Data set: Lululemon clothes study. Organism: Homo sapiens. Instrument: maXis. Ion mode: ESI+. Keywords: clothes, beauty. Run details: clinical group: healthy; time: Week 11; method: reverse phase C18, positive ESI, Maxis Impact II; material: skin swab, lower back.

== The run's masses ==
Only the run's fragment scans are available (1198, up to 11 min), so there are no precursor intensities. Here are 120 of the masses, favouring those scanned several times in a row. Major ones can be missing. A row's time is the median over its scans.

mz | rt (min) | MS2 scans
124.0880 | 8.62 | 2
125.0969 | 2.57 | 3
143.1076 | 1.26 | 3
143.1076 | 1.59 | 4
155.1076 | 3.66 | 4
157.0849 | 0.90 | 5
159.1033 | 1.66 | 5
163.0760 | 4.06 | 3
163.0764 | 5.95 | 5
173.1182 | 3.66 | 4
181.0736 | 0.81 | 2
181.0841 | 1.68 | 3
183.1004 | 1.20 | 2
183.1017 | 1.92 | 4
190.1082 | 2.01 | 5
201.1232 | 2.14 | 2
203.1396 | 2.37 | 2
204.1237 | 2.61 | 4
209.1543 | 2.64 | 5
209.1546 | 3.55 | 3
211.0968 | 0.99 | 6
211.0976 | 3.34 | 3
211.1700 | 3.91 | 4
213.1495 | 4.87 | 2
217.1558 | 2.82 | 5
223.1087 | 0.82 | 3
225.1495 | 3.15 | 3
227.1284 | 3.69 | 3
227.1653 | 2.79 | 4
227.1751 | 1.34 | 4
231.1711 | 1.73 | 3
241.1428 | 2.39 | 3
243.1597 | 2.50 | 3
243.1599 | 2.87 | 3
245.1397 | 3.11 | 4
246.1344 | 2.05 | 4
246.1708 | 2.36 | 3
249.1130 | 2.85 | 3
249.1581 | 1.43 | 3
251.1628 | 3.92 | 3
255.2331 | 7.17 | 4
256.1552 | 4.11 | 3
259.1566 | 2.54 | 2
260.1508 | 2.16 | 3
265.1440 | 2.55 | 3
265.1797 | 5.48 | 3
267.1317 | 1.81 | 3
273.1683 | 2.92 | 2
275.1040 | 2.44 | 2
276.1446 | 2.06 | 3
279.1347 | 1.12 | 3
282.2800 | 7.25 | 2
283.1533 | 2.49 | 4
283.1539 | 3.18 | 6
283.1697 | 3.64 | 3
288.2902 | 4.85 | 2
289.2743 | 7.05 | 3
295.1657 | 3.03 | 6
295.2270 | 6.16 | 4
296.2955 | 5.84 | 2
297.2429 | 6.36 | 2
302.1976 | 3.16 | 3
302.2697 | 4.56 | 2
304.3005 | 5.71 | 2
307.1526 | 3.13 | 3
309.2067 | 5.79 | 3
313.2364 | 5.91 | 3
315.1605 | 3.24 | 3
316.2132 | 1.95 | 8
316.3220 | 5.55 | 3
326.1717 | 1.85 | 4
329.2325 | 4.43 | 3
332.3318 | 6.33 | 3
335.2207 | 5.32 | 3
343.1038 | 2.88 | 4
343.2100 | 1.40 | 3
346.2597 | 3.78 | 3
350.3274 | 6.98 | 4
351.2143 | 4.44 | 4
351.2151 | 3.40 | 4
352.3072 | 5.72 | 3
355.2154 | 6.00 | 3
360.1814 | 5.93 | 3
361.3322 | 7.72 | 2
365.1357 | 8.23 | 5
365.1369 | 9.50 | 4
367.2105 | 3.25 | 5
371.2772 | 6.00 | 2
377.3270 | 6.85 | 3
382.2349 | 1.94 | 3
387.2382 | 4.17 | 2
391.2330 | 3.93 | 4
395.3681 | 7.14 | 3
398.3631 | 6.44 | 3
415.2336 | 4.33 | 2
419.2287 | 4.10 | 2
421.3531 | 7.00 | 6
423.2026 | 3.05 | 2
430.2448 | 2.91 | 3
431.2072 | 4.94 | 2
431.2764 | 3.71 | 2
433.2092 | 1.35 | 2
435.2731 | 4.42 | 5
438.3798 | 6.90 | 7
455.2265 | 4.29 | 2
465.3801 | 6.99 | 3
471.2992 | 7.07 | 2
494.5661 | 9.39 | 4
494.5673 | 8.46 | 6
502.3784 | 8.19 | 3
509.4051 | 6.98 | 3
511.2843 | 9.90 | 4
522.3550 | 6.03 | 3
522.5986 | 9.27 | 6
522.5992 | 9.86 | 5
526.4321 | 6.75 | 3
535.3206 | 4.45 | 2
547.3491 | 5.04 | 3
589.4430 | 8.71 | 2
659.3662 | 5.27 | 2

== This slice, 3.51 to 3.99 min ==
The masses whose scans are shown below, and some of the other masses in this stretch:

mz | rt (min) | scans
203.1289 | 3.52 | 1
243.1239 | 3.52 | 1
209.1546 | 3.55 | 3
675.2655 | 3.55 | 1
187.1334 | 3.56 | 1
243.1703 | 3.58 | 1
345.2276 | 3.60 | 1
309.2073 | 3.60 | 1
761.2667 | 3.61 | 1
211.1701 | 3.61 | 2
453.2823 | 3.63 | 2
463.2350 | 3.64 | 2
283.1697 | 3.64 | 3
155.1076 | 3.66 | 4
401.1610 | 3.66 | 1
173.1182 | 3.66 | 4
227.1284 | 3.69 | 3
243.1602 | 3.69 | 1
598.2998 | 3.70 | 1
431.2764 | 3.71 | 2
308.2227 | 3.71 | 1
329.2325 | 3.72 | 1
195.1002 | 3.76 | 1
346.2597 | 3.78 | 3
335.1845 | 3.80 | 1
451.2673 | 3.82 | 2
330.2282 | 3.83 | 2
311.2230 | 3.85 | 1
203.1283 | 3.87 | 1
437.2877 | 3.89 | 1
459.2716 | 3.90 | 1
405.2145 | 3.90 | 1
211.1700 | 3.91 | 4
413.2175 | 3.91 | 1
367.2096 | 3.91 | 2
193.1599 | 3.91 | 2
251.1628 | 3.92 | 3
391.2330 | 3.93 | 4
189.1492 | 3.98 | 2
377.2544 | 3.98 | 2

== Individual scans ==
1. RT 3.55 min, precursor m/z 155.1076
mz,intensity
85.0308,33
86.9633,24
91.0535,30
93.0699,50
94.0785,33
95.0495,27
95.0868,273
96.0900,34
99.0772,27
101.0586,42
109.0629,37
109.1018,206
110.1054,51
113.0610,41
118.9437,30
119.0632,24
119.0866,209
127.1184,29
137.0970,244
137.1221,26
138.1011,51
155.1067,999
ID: Ion formula C9H15O2+; adduct and structure open. Estimated probability 1.00.

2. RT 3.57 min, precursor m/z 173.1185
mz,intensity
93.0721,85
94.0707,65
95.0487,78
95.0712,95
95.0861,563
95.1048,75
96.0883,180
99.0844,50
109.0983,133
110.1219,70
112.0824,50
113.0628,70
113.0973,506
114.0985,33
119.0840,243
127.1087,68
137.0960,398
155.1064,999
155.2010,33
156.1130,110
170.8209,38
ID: Peaks explained: 155.1064 C9H15O2+, 137.0960 C9H13O+, 113.0973 C7H13O+, 95.0861 C7H11+. Ion C9H17O3+, likely [M+H]+ of C9H16O3; structure open. Estimated probability 0.92.
Chance of each structure for C9H16O3 [M+H]+:
  4-oxononanoic acid, CCCCCC(=O)CCC(=O)O: 0.19
  6-(2-hydroxybutyl)oxan-2-one, CCC(O)CC1CCCC(=O)O1: 0.06
  other: 0.75

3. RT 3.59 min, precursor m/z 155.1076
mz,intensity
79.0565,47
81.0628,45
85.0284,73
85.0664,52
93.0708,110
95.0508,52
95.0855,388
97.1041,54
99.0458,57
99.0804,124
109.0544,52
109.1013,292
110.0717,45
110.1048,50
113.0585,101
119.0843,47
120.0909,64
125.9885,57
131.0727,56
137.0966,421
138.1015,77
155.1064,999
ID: Elutes with scan 2, and together they fit one molecule, C9H16O3, as [M+H]+ there and [M+H-H2O]+ here. That would make the ion C9H15O2+.
Chance of each structure for C9H14O2 [M+H]+:
  Octahydrocoumarin, trans-(-)-, O=C1CCC2CCCCC2O1: 0.19
  5-pentyl-3H-furan-2-one, CCCCCC1=CCC(=O)O1: 0.09
  other: 0.72

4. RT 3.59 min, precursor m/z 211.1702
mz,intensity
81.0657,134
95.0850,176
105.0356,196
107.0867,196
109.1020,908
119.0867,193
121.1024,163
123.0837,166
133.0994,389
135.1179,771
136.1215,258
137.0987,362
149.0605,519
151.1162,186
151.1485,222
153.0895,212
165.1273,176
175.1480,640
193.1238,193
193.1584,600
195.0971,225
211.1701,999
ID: Precursor loses H2O to 193.1584, 2 H2O to 175.1480, C2H6O to 165.1273, C2H4O2 to 151.1485. Ion C13H23O2+, likely [M+H]+ of C13H22O2; structure open. Estimated probability 0.78.

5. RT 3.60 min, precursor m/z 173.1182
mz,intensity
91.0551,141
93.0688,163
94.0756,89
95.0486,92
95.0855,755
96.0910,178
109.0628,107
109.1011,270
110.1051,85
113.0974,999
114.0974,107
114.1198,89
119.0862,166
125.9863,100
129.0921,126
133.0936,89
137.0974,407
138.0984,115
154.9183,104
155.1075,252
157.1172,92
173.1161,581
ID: Precursor loses H2O to 155.1075, 2 H2O to 137.0974, C2H4O2 to 113.0974, CH2O2 + H2O to 109.1011. Ion C9H17O3+, likely [M+H]+ of C9H16O3; structure open. Estimated probability 0.89.

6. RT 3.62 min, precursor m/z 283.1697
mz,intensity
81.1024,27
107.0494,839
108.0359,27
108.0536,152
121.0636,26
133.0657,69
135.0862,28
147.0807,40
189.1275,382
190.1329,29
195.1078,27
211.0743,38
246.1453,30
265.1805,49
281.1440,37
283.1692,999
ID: Ion formula C19H23O2+; adduct and structure open. Estimated probability 1.00.
Chance of each structure for C19H24O3 [M+H-H2O]+:
  Centrolobol, Oc1ccc(CCCCC(O)CCc2ccc(O)cc2)cc1: 0.10
  other: 0.90

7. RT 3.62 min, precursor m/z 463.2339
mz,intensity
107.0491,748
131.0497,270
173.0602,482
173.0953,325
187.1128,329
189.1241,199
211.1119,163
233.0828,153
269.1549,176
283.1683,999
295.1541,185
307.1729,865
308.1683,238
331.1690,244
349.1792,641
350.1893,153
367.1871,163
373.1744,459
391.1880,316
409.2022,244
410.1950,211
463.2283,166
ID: Fragments: 307.1729 C14H27O7+, 283.1683 C19H23O2+, 107.0491 C7H7O+. Ion C25H35O8+, likely [M+H]+ of C25H34O8; structure open. Estimated probability 0.93.
Chance of each structure for C25H34O8 [M+H]+:
  OCC1OC(OC(CCCCc2ccc(O)cc2)CCc2ccc(O)cc2)C(O)C(O)C1O: 0.10
  other: 0.90

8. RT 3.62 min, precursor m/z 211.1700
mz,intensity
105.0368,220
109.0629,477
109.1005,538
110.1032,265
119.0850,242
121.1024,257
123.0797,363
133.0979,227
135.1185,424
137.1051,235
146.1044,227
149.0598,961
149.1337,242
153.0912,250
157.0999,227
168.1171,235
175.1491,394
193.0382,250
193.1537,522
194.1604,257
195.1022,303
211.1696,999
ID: Precursor loses 2 H2O to 175.1491. Tentative composition C13H23O2+. Much of the strong signal is not assigned to this ion.

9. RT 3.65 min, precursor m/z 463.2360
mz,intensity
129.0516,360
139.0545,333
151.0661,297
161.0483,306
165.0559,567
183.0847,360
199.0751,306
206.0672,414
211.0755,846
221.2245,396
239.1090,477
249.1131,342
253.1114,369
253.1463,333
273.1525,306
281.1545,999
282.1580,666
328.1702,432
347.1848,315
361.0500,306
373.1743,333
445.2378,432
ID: Ion C25H35O8+, likely [M+H]+ of C25H34O8; structure open. A better scan would help confirm this. Estimated probability 0.92.

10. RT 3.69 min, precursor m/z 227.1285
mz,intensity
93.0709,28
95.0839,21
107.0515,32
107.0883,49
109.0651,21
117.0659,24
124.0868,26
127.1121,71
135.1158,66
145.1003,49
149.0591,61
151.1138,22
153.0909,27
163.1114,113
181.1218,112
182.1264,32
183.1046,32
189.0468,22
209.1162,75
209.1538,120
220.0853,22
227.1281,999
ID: Precursor loses CH2O2 to 181.1218, CH2O2 + H2O to 163.1114. Tentative composition C12H19O4+. Estimated probability 0.81.

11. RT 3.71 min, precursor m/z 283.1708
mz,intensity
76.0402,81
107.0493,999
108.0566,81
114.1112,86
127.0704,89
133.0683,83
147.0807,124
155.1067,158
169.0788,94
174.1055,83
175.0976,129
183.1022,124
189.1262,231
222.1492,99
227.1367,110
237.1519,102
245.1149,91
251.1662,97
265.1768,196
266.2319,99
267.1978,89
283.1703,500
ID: Tentative composition C19H23O2+. A better scan would help confirm this. Estimated probability 0.80.

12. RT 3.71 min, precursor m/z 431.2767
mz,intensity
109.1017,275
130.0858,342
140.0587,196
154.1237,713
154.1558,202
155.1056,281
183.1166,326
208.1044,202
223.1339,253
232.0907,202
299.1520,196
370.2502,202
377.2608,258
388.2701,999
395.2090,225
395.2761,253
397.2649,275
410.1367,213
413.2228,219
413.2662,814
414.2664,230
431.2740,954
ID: Precursor loses H2O to 413.2662, HNCO to 388.2701. Ranked ion formulas (unconfirmed): C21H39N2O7+ 0.19.

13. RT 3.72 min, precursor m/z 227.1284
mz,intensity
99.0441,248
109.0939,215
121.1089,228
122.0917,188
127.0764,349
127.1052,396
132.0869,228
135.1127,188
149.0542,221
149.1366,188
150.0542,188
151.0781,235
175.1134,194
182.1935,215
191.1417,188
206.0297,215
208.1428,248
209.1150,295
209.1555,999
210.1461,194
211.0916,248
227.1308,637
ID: Ion formula C12H19O4+; adduct and structure open. A better scan would help confirm this. Much of the strong signal is not assigned to this ion.

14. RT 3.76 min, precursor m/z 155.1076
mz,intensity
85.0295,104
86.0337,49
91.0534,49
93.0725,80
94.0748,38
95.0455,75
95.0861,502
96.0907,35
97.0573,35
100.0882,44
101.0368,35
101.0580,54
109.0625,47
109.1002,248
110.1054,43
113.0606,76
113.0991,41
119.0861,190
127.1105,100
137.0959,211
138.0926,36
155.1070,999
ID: Appears at about the same time as scan 2, and the two masses fit one molecule, C9H16O3, as [M+H]+ there and [M+H-H2O]+ here. So this ion is probably C9H15O2+.

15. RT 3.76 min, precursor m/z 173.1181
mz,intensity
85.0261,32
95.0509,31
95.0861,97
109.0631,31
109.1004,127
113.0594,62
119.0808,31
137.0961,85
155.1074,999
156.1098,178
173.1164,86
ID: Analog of delta-Decalactone (CCCCCC1CCCC(=O)O1); mass difference +1.9793, +O -CH2. Ion C9H17O3+, neutral C9H16O3. The formula is firmer than the structure.

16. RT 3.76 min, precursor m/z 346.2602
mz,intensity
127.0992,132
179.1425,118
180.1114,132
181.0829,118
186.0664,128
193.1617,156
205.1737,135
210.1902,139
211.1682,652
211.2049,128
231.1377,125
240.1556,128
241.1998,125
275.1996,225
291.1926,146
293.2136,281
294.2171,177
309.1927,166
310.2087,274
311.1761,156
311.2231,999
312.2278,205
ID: Precursor loses H2O + NH3 to 311.2231. Ion formula C18H36NO5+; adduct and structure open. A better scan would help confirm this.

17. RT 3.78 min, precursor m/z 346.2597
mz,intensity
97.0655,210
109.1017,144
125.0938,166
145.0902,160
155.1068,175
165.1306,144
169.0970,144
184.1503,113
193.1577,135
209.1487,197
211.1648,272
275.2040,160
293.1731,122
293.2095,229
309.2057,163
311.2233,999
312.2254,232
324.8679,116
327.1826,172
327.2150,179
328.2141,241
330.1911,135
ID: Precursor loses H2O + NH3 to 311.2233. Ion formula C18H36NO5+; adduct and structure open. A better scan would help confirm this. Much of the strong signal is not assigned to this ion.

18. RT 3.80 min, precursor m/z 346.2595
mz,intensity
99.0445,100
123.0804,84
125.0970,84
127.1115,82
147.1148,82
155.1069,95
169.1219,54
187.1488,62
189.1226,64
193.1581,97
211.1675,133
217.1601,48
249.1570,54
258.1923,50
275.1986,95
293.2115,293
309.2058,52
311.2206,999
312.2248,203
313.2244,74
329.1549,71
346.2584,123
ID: Fragment formulas: 311.2206 C18H31O4+, 293.2115 C18H29O3+, 275.1986 C18H27O2+, 211.1675 C13H23O2+, 155.1069 C9H15O2+, 99.0445 C5H7O2+. Ion C18H36NO5+, likely [M+NH4]+ of C18H32O5; structure open. Estimated probability 0.94.

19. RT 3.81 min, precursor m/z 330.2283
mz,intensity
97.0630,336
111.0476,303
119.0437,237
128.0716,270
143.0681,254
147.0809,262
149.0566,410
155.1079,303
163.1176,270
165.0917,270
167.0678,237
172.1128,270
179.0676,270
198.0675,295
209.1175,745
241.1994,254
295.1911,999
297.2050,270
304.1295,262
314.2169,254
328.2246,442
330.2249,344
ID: Precursor loses H2O + NH3 to 295.1911. Tentative composition C17H32NO5+. A better scan would help confirm this. Much of the strong signal is not assigned to this ion.

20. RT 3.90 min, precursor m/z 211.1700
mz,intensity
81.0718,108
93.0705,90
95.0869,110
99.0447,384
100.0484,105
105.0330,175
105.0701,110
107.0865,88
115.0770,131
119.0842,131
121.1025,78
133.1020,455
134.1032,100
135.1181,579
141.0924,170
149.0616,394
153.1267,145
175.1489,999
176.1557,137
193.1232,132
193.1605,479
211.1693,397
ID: Fragment formulas: 193.1605 C13H21O+, 175.1489 C13H19+, 135.1181 C10H15+, 133.1020 C10H13+. Ion C13H23O2+, likely [M+H]+ of C13H22O2; structure open. Estimated probability 0.93.

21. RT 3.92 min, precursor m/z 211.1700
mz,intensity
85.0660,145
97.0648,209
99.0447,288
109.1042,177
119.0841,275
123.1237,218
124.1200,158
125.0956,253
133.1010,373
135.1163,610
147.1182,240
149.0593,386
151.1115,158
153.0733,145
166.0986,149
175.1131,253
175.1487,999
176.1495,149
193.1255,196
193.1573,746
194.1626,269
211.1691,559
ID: Precursor loses 2 H2O to 175.1487. Tentative composition C13H23O2+. Estimated probability 0.88.

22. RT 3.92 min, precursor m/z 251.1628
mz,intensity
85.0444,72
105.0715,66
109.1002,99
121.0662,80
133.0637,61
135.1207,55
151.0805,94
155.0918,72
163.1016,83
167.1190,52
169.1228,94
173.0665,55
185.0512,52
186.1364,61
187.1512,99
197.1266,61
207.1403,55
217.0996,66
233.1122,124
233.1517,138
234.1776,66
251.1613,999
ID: Precursor loses H2O to 233.1517. Tentative composition C15H23O3+.

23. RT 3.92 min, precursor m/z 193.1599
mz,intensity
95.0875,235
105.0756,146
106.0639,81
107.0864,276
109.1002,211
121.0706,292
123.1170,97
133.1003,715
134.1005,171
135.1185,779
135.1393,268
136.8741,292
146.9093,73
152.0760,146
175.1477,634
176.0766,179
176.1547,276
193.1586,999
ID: Appears at about the same time as scan 20, and together they fit one molecule, C13H22O2, as [M+H]+ there and [M+H-H2O]+ here. So this ion is probably C13H21O+.
Chance of each structure for C13H20O [M+H]+:
  beta-ionone, CC(=O)C=CC1=C(C)CCCC1(C)C: 0.29
  Ionone, CC(=O)C=CC1C(C)=CCCC1(C)C: 0.10
  4-(2,3,3-trimethylcyclohexen-1-yl)but-3-en-2-one, CC(=O)C=CC1=C(C)C(C)(C)CCC1: 0.06
  other: 0.55

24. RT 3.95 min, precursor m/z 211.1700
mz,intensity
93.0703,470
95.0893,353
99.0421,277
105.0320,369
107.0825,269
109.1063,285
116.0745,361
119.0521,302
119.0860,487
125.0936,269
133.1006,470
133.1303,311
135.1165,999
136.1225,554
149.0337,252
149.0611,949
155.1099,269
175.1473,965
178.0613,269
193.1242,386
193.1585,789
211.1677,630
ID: Precursor loses H2O to 193.1585. Ion formula C13H23O2+; adduct and structure open. Much of the strong signal is not assigned to this ion.

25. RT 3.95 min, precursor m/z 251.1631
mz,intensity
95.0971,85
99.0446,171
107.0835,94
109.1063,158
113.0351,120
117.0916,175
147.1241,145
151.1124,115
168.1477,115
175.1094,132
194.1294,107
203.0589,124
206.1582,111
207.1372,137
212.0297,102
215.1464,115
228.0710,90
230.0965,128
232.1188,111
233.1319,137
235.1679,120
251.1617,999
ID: Ion formula C15H23O3+; adduct and structure open. A better scan would help confirm this.

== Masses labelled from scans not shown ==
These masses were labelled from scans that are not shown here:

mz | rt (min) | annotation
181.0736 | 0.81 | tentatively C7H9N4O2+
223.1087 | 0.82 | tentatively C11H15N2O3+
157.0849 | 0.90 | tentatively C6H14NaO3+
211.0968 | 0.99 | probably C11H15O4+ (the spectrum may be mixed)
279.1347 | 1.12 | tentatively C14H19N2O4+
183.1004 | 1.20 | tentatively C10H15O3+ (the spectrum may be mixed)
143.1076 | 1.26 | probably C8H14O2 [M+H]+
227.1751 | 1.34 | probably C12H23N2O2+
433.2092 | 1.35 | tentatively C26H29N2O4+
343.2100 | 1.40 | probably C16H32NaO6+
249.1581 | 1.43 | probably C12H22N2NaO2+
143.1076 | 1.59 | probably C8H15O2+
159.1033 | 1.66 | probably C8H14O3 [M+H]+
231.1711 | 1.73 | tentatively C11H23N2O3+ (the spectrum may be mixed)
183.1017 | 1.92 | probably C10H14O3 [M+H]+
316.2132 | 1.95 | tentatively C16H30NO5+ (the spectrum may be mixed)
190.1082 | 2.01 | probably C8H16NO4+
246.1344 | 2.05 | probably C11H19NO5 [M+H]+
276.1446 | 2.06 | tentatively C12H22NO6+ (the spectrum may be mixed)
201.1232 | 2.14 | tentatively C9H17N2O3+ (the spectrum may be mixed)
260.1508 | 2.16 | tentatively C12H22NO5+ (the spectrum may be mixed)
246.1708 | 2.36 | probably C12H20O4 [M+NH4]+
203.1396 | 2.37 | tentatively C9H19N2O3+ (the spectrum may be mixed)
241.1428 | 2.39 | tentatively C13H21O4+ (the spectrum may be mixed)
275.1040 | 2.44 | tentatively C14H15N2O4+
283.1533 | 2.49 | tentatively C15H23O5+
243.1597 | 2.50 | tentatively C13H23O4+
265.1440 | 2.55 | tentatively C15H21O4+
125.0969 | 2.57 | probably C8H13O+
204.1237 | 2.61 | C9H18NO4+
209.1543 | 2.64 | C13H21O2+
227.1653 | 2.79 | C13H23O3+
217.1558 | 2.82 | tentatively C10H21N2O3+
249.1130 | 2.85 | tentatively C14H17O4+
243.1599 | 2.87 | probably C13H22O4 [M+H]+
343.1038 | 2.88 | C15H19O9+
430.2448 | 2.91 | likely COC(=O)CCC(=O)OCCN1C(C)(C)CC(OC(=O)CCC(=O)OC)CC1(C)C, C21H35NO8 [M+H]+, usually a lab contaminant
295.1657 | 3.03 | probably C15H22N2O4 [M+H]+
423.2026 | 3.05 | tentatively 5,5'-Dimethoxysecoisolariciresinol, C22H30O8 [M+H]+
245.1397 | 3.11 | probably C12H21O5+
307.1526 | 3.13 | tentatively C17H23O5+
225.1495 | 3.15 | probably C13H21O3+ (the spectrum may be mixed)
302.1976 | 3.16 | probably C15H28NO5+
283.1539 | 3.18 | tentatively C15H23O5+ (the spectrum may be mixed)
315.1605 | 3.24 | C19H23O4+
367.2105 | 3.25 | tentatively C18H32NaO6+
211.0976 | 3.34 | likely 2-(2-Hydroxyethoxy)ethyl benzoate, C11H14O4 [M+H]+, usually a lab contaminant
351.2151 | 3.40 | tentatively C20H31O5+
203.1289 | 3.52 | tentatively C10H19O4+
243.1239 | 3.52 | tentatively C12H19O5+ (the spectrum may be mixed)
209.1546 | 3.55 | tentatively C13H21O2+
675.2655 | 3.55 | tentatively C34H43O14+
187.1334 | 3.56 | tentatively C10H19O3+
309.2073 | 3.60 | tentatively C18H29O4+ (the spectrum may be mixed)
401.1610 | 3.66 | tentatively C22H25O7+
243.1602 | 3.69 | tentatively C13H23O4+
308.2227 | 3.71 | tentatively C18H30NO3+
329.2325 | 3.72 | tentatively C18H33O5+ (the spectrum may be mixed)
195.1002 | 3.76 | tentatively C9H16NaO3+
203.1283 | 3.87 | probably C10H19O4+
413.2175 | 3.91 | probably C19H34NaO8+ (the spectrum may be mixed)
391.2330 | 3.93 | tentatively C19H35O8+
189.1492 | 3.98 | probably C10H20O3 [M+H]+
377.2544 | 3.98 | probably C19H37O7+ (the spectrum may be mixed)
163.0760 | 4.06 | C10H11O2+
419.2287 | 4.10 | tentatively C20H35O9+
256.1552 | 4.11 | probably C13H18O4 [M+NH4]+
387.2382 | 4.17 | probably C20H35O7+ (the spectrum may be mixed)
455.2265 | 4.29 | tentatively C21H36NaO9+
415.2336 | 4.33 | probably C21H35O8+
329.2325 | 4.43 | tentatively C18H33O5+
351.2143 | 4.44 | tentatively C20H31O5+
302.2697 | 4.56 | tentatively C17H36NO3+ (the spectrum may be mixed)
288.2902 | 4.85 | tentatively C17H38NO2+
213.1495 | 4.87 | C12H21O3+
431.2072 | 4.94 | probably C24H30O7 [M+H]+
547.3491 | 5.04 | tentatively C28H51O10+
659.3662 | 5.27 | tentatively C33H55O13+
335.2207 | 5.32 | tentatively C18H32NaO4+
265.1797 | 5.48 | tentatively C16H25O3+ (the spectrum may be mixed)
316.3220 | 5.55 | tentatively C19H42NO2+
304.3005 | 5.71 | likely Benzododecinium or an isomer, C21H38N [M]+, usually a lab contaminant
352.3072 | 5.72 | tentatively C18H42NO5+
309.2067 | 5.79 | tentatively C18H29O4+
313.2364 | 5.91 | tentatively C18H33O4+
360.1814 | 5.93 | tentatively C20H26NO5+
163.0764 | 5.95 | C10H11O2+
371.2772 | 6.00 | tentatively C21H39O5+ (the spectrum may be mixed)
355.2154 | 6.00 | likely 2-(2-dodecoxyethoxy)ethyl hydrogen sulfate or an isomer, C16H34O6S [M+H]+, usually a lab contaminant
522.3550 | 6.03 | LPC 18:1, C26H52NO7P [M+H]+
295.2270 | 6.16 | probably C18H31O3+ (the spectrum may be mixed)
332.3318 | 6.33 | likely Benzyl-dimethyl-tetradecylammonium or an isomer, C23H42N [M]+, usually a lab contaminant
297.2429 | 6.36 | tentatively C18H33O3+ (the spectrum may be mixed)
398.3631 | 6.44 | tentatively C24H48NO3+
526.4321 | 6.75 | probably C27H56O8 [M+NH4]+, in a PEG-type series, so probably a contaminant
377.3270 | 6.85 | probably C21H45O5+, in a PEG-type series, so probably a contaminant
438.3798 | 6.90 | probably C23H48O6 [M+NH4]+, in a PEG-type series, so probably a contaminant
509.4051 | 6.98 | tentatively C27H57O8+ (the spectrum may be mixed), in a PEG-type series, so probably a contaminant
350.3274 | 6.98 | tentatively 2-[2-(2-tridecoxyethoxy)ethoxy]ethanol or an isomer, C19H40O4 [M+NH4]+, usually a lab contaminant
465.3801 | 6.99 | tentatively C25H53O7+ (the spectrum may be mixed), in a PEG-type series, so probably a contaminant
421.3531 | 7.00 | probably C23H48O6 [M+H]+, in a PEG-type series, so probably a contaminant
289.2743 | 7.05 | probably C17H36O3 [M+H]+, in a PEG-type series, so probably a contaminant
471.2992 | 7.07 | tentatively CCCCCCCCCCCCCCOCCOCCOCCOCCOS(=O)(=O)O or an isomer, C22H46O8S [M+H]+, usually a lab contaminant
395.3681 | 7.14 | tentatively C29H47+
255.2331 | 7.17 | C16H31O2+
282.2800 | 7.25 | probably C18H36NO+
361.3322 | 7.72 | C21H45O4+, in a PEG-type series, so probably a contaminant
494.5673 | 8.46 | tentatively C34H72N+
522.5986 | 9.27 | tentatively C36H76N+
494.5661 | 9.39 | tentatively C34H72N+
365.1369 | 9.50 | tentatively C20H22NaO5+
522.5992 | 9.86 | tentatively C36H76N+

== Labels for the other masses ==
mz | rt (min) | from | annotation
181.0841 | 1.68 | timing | probably [M+Na]+ of the molecule that gives 159.1033 (C8H14O3)
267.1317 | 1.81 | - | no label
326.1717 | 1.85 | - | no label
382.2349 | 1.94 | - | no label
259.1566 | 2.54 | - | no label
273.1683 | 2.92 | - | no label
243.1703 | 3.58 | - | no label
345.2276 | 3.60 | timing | probably [2M+H]+ of the molecule that gives 173.1182 (C9H16O3)
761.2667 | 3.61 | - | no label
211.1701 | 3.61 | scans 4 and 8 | probably C13H22O2 [M+H]+
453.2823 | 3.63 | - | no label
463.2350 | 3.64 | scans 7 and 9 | probably C25H34O8 [M+H]+
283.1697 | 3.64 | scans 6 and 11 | C19H23O2+
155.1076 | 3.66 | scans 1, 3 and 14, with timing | probably [M+H-H2O]+ of the molecule that gives 173.1182 (C9H16O3)
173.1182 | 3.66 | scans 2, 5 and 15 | probably C9H16O3 [M+H]+
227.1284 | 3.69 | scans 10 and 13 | tentatively C12H19O4+
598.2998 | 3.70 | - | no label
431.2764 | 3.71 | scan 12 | no label
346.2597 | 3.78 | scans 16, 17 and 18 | probably C18H32O5 [M+NH4]+
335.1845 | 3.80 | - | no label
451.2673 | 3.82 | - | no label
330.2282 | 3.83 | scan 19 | tentatively C17H32NO5+ (the spectrum may be mixed)
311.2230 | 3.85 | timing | probably [M+H-H2O]+ of the molecule that gives 346.2597 (C18H32O5)
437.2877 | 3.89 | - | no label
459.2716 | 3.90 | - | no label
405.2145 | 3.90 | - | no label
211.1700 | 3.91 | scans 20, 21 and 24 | probably C13H22O2 [M+H]+
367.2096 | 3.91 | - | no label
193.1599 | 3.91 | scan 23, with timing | probably [M+H-H2O]+ of the molecule that gives 211.1700 (C13H22O2)
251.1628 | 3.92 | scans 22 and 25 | tentatively C15H23O3+
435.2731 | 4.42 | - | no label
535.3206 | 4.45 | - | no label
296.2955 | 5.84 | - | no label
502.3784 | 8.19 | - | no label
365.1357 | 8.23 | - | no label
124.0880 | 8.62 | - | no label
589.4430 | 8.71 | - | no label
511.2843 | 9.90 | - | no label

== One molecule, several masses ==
- At 1.66 min, 2 masses probably come from one molecule, C8H14O3: 159.1033 [M+H]+ and 181.0841 [M+Na]+.
- At 3.66 min, 3 masses probably come from one molecule, C9H16O3: 173.1182 [M+H]+, 155.1076 [M+H-H2O]+ and 345.2276 [2M+H]+.
- At 3.78 min, 2 masses probably come from one molecule, C18H32O5: 346.2597 [M+NH4]+ and 311.2230 [M+H-H2O]+.
- At 3.91 min, 2 masses probably come from one molecule, C13H22O2: 211.1700 [M+H]+ and 193.1599 [M+H-H2O]+.